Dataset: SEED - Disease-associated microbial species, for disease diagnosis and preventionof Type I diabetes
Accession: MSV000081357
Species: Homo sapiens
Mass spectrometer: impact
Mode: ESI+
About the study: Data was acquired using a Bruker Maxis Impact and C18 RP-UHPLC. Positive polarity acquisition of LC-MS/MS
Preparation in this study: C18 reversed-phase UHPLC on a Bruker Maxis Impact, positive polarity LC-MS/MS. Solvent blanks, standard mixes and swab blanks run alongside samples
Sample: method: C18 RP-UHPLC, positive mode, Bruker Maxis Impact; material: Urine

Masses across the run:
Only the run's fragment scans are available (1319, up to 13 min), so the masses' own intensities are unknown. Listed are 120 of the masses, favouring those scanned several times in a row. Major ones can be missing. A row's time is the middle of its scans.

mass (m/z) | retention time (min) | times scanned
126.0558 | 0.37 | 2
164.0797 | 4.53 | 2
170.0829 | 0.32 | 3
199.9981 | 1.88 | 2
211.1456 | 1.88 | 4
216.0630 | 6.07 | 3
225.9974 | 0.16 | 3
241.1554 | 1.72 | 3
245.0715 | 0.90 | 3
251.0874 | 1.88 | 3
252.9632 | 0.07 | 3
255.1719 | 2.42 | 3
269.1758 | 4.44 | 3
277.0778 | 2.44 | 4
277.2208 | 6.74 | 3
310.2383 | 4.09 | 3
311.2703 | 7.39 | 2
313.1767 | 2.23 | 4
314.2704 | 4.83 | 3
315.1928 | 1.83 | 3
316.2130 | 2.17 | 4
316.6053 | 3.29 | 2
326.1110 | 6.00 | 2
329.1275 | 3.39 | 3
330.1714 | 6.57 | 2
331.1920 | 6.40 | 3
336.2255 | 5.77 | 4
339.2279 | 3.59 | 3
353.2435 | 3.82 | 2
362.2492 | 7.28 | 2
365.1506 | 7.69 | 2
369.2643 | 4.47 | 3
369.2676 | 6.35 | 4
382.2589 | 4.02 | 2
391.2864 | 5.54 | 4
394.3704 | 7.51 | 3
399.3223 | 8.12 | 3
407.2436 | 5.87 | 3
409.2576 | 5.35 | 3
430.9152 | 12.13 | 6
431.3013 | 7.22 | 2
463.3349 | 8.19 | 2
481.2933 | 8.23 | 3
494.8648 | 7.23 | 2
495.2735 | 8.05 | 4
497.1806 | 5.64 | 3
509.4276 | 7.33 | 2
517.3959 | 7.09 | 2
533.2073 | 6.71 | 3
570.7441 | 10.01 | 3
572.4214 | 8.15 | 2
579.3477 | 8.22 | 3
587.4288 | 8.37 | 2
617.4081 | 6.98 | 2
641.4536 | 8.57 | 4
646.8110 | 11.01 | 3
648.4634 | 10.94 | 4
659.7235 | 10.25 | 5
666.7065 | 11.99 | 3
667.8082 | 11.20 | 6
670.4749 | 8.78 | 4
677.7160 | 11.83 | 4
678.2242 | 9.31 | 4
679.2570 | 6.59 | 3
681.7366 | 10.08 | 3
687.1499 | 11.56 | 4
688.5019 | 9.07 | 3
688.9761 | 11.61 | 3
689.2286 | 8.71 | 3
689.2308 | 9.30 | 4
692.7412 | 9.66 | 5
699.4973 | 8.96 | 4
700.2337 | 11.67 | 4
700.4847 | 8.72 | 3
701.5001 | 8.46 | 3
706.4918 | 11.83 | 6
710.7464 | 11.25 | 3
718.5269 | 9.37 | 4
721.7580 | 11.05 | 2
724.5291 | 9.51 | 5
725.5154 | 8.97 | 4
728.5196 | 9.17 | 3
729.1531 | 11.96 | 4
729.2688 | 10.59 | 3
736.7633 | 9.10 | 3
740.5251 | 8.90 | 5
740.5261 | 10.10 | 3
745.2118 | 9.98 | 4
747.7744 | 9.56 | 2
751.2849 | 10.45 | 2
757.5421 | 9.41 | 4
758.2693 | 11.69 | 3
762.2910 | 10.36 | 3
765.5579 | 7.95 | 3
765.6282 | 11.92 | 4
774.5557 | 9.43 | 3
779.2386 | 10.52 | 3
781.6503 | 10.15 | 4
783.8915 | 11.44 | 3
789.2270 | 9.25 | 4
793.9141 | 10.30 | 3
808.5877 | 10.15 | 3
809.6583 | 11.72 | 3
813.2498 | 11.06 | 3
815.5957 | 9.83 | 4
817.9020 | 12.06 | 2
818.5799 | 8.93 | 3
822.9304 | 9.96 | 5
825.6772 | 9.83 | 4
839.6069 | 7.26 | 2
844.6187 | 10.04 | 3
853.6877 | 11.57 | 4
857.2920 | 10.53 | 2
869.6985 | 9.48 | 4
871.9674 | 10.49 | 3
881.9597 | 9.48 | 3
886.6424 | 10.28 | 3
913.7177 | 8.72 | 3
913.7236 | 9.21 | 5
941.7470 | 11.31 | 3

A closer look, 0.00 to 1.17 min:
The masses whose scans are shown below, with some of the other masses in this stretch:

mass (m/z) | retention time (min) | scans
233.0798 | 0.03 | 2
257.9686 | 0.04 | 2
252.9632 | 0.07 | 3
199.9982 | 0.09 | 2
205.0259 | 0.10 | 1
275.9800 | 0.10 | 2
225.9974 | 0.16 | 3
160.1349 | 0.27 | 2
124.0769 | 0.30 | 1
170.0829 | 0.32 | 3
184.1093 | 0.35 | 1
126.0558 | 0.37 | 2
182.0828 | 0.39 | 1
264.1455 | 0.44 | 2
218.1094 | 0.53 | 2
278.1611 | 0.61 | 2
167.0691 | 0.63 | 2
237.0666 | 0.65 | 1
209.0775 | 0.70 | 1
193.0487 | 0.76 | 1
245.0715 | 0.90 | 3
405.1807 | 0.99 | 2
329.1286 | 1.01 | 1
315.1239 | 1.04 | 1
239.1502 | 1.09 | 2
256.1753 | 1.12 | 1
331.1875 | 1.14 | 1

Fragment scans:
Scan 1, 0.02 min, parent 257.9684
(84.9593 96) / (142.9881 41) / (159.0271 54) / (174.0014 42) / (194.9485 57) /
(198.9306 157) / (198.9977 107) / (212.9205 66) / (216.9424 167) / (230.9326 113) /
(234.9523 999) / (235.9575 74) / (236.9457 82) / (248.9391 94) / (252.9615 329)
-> Reads as inorganic or metal-containing ion.

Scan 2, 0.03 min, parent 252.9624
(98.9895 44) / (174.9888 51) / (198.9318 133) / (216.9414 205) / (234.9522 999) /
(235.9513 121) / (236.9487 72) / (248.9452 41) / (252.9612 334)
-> Reads as inorganic or metal-containing ion.

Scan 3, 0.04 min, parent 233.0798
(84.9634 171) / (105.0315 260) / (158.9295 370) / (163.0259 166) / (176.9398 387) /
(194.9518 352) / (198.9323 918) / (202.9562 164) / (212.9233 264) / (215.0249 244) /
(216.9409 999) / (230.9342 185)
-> Reads as inorganic or metal-containing ion. This scan alone may not settle the call.

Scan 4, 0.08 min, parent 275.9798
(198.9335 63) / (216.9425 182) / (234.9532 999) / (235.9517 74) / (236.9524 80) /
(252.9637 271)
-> Reads as inorganic or metal-containing ion.

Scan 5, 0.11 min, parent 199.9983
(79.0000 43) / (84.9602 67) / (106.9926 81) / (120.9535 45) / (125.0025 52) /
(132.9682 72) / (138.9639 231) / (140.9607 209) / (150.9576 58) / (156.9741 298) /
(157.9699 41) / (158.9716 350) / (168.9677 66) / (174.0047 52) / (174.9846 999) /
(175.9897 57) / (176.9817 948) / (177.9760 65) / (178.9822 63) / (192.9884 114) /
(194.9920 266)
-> Reads as inorganic or metal-containing ion.

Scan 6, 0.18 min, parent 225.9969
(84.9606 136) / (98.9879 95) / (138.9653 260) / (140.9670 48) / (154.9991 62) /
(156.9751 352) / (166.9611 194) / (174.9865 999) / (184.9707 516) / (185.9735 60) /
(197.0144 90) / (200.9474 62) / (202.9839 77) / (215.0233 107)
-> Reads as inorganic or metal-containing ion.

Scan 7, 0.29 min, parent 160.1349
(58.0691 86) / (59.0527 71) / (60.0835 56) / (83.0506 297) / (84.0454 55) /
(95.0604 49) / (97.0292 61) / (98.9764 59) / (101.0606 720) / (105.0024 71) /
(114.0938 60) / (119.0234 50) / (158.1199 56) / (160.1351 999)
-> Composition C8H18NO2+; not identified further. This scan alone may not settle the call.
Peaks: 83.0506 C5H7O+; 84.0454 C4H6NO+; 101.0606 C5H9O2+ (loss of C3H9N); 160.1351 C8H18NO2+ (precursor)

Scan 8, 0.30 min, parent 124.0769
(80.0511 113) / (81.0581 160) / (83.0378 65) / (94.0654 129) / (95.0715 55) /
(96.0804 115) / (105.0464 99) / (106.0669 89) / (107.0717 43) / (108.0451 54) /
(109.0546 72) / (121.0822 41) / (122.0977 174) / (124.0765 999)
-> Likely formula C7H9NO ([M+H]+, ion C7H10NO+).
Peaks: 80.0511 C5H6N+ (loss of C2H4O); 94.0654 C6H8N+ (loss of CH2O); 96.0804 C6H10N+ (loss of CO); 106.0669 C7H8N+ (loss of H2O); 108.0451 C6H6NO+ (loss of CH4); 124.0765 C7H10NO+ (precursor)

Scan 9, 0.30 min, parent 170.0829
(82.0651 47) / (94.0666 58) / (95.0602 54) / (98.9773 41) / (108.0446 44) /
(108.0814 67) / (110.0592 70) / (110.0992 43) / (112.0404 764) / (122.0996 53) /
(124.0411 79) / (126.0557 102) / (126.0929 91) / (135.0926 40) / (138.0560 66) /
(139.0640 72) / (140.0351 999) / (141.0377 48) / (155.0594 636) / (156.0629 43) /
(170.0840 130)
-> Likely formula C8H11NO3 ([M+H]+, ion C8H12NO3+). Class: Phenols.
Peaks: 82.0651 C5H8N+ (loss of C3H4O3); 94.0666 C6H8N+ (loss of C2H4O3); 108.0446 C6H6NO+ (loss of C2H6O2); 108.0814 C7H10N+ (loss of CH2O3); 110.0592 C6H8NO+ (loss of C2H4O2); 112.0404 C5H6NO2+ (loss of C3H6O); 124.0411 C6H6NO2+ (loss of C2H6O); 126.0557 C6H8NO2+ (loss of C2H4O); 126.0929 C7H12NO+ (loss of CO2); 138.0560 C7H8NO2+ (loss of CH4O); 140.0351 C6H6NO3+ (loss of C2H6)
Ranked candidates for C8H11NO3 [M+H]+: 4-amino-2,5-dimethoxyphenol, COc1cc(O)c(OC)cc1N: 6%; 5-amino-2,4-dimethoxyphenol, COc1cc(OC)c(O)cc1N: 4%; something else: 90%

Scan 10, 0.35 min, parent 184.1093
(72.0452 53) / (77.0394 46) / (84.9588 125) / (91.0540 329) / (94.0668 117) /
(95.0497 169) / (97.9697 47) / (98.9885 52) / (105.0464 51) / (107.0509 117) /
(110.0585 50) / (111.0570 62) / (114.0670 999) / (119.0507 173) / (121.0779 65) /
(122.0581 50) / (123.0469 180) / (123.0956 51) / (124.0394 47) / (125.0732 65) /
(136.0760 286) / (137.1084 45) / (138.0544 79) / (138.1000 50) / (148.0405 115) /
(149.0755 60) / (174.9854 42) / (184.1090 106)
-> Likely formula C8H13N3O2 ([M+H]+, ion C8H14N3O2+).
Peaks: 72.0452 C3H6NO+; 77.0394 C6H5+; 91.0540 C7H7+ (loss of CH7N3O2); 94.0668 C6H8N+ (loss of C2H6N2O2); 95.0497 C6H7O+ (loss of C2H7N3O); 105.0464 C6H5N2+; 107.0509 C7H7O+ (loss of CH7N3O); 110.0585 C6H8NO+ (loss of C2H6N2O); 111.0570 C5H7N2O+ (loss of C3H7NO); 114.0670 C4H8N3O+ (loss of C4H6O); 121.0779 C7H9N2+ (loss of CH5NO2); 124.0394 C6H6NO2+ (loss of C2H8N2); 138.0544 C7H8NO2+ (loss of CH6N2); 184.1090 C8H14N3O2+ (precursor)

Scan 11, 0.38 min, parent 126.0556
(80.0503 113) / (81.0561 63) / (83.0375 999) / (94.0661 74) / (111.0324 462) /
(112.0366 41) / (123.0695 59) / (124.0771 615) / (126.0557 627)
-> Likely formula C6H7NO2 ([M+H]+, ion C6H8NO2+).
Peaks: 80.0503 C5H6N+ (loss of CH2O2); 126.0557 C6H8NO2+ (precursor)

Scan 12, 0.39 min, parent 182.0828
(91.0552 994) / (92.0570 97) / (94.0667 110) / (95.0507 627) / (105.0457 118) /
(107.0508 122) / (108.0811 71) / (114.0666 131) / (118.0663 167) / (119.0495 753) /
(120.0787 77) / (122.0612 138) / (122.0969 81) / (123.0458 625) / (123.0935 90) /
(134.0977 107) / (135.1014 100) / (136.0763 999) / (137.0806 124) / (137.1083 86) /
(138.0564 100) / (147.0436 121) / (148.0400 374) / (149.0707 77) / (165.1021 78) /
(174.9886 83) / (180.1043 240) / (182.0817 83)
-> Formula C9H11NO3, ion [M+H]+. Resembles Tyrosine (NC(Cc1ccc(O)cc1)C(=O)O) but not peak for peak; possibly an isomer.
Peaks: 91.0552 C7H7+ (loss of C2H5NO3); 95.0507 C6H7O+ (loss of C3H5NO2); 107.0508 C7H7O+ (loss of C2H5NO2); 118.0663 C8H8N+ (loss of CH2O2 + H2O); 119.0495 C8H7O+ (loss of CH5NO2); 123.0458 C7H7O2+ (loss of C2H5NO); 136.0763 C8H10NO+ (loss of CH2O2); 147.0436 C9H7O2+ (loss of H2O + NH3); 182.0817 C9H12NO3+ (precursor)

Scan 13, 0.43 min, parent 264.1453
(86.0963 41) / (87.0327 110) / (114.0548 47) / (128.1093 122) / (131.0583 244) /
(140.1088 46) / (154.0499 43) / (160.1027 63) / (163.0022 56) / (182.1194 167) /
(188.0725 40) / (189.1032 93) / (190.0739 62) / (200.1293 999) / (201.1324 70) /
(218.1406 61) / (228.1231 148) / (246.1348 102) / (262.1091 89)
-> Likely formula C11H21NO6 ([M+H]+, ion C11H22NO6+). Class: Carboxylic acids and derivatives.
Peaks: 86.0963 C5H12N+; 114.0548 C5H8NO2+; 140.1088 C8H14NO+; 182.1194 C10H16NO2+; 200.1293 C10H18NO3+ (loss of CH2O2 + H2O); 218.1406 C10H20NO4+ (loss of CH2O2); 228.1231 C11H18NO4+ (loss of 2 H2O); 246.1348 C11H20NO5+ (loss of H2O)
Ranked candidates for C11H21NO6 [M+H]+: CC(C)CC(NCC(=O)C(O)C(O)CO)C(=O)O: 19%; CC(C)CC(NCC1(O)OCC(O)C1O)C(=O)O (in silico): 16%; something else: 65%

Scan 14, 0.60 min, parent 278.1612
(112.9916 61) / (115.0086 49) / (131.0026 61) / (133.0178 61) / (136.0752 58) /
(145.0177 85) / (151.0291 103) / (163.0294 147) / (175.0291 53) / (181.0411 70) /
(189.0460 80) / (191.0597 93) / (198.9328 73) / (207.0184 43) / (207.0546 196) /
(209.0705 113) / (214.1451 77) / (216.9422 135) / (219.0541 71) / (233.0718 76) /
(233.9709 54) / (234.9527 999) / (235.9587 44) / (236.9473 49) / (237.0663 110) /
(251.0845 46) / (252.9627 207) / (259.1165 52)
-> Best ion formula, uncertain: C12H24NO6+. This scan alone may not settle the call. Much of the strong signal is not assigned to this ion.

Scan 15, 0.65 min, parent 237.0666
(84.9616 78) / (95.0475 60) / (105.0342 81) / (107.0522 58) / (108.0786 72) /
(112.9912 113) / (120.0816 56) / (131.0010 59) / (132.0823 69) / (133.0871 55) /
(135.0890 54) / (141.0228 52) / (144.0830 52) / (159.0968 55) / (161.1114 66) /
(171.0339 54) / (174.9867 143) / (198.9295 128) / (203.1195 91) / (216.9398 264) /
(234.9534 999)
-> Reads as inorganic or metal-containing ion.

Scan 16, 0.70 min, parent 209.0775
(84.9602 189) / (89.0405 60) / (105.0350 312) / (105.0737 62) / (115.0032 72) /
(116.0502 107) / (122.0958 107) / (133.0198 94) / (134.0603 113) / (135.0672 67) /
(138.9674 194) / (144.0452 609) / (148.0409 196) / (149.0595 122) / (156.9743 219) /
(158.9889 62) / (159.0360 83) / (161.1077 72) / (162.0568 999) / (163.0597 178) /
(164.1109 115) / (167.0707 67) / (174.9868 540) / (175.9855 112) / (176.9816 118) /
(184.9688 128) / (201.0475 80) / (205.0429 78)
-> Reads as inorganic or metal-containing ion. This scan alone may not settle the call.

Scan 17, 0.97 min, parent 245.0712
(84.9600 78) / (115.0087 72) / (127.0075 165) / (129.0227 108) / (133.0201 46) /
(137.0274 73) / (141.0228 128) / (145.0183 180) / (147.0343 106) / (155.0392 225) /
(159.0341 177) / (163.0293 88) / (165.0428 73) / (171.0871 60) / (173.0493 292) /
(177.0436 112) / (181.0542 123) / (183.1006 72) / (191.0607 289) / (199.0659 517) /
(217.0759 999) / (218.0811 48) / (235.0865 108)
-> Reads as metal adduct ion. This scan alone may not settle the call.

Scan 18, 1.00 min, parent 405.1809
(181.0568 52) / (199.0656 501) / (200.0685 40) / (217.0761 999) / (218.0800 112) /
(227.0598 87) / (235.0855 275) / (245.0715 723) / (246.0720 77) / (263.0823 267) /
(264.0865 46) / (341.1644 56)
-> Tentative formulas, best first: C16H29N4O6S+ 0.09. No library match.

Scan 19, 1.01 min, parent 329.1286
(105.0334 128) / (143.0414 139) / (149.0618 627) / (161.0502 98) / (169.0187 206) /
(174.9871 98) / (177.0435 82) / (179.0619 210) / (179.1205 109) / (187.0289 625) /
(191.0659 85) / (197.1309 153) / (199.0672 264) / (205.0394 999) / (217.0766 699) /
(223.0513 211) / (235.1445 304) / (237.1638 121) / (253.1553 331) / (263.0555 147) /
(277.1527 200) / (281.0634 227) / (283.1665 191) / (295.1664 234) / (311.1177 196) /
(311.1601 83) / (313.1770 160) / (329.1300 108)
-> Reads as metal adduct ion.

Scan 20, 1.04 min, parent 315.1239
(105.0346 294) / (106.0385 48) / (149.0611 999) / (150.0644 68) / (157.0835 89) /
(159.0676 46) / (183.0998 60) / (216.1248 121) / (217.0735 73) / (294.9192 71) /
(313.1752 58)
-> Likely Diethylene glycol dibenzoate, O=C(OCCOCCOC(=O)c1ccccc1)c1ccccc1 (C18H18O5, [M+H]+).
Peaks: 105.0346 C7H5O+ benzoyl; 149.0611 C9H9O2+; 183.0998 C10H15O3+
Ranked candidates for C18H18O5 [M+H]+: Diethylene glycol dibenzoate, O=C(OCCOCCOC(=O)c1ccccc1)c1ccccc1: 79%; something else: 21%

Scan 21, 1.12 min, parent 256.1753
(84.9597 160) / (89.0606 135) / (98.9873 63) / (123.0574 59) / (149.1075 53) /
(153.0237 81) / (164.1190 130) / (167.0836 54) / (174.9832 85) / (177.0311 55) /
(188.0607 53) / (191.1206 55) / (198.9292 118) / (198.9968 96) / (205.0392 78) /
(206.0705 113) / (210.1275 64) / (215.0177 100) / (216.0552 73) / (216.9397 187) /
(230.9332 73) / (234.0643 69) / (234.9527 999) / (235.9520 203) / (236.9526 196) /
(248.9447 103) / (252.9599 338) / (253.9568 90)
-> Best ion formula, uncertain: C10H26NO6+. This scan alone may not settle the call. Much of the strong signal is not assigned to this ion.

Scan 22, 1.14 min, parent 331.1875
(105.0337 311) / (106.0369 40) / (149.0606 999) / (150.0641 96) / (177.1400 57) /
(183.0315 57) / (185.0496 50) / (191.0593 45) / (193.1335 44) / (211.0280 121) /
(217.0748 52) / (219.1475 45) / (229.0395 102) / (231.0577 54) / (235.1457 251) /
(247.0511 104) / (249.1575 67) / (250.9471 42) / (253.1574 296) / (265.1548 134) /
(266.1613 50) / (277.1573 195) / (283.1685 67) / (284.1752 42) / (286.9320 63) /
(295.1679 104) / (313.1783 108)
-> Precursor loses H2O to 313.1783, 2 H2O to 295.1679, 3 H2O to 277.1573. Tentative formulas, best first: C15H27N2O6+ 0.49. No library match.

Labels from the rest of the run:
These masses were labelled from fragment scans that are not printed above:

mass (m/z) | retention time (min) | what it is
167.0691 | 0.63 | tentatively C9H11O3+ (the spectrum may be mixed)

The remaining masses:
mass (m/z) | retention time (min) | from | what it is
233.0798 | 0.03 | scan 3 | probably an inorganic or metal-containing ion
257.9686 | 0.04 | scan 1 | probably an inorganic or metal-containing ion
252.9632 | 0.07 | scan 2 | probably an inorganic or metal-containing ion
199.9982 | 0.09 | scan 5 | probably an inorganic or metal-containing ion
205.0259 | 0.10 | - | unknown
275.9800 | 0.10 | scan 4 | probably an inorganic or metal-containing ion
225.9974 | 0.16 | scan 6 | probably an inorganic or metal-containing ion
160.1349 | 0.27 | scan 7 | probably C8H18NO2+
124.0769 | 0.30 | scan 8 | probably C7H9NO [M+H]+
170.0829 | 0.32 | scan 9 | probably C8H11NO3 [M+H]+
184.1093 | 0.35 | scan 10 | probably C8H13N3O2 [M+H]+
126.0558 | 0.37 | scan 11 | probably C6H7NO2 [M+H]+
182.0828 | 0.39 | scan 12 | tentatively Tyrosine or an isomer, C9H11NO3 [M+H]+
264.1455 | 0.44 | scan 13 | probably C11H21NO6 [M+H]+
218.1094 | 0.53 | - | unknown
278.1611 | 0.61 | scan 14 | tentatively C12H24NO6+ (the spectrum may be mixed)
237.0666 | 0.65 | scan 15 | probably an inorganic or metal-containing ion
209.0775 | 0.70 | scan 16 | probably an inorganic or metal-containing ion
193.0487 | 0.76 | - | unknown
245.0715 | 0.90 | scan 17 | probably a metal adduct ion
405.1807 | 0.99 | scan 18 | unknown
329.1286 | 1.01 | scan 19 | probably a metal adduct ion
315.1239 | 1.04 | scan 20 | likely Diethylene glycol dibenzoate, C18H18O5 [M+H]+, usually a lab contaminant
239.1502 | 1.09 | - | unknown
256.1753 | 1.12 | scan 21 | tentatively C10H26NO6+ (the spectrum may be mixed)
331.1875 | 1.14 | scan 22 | unknown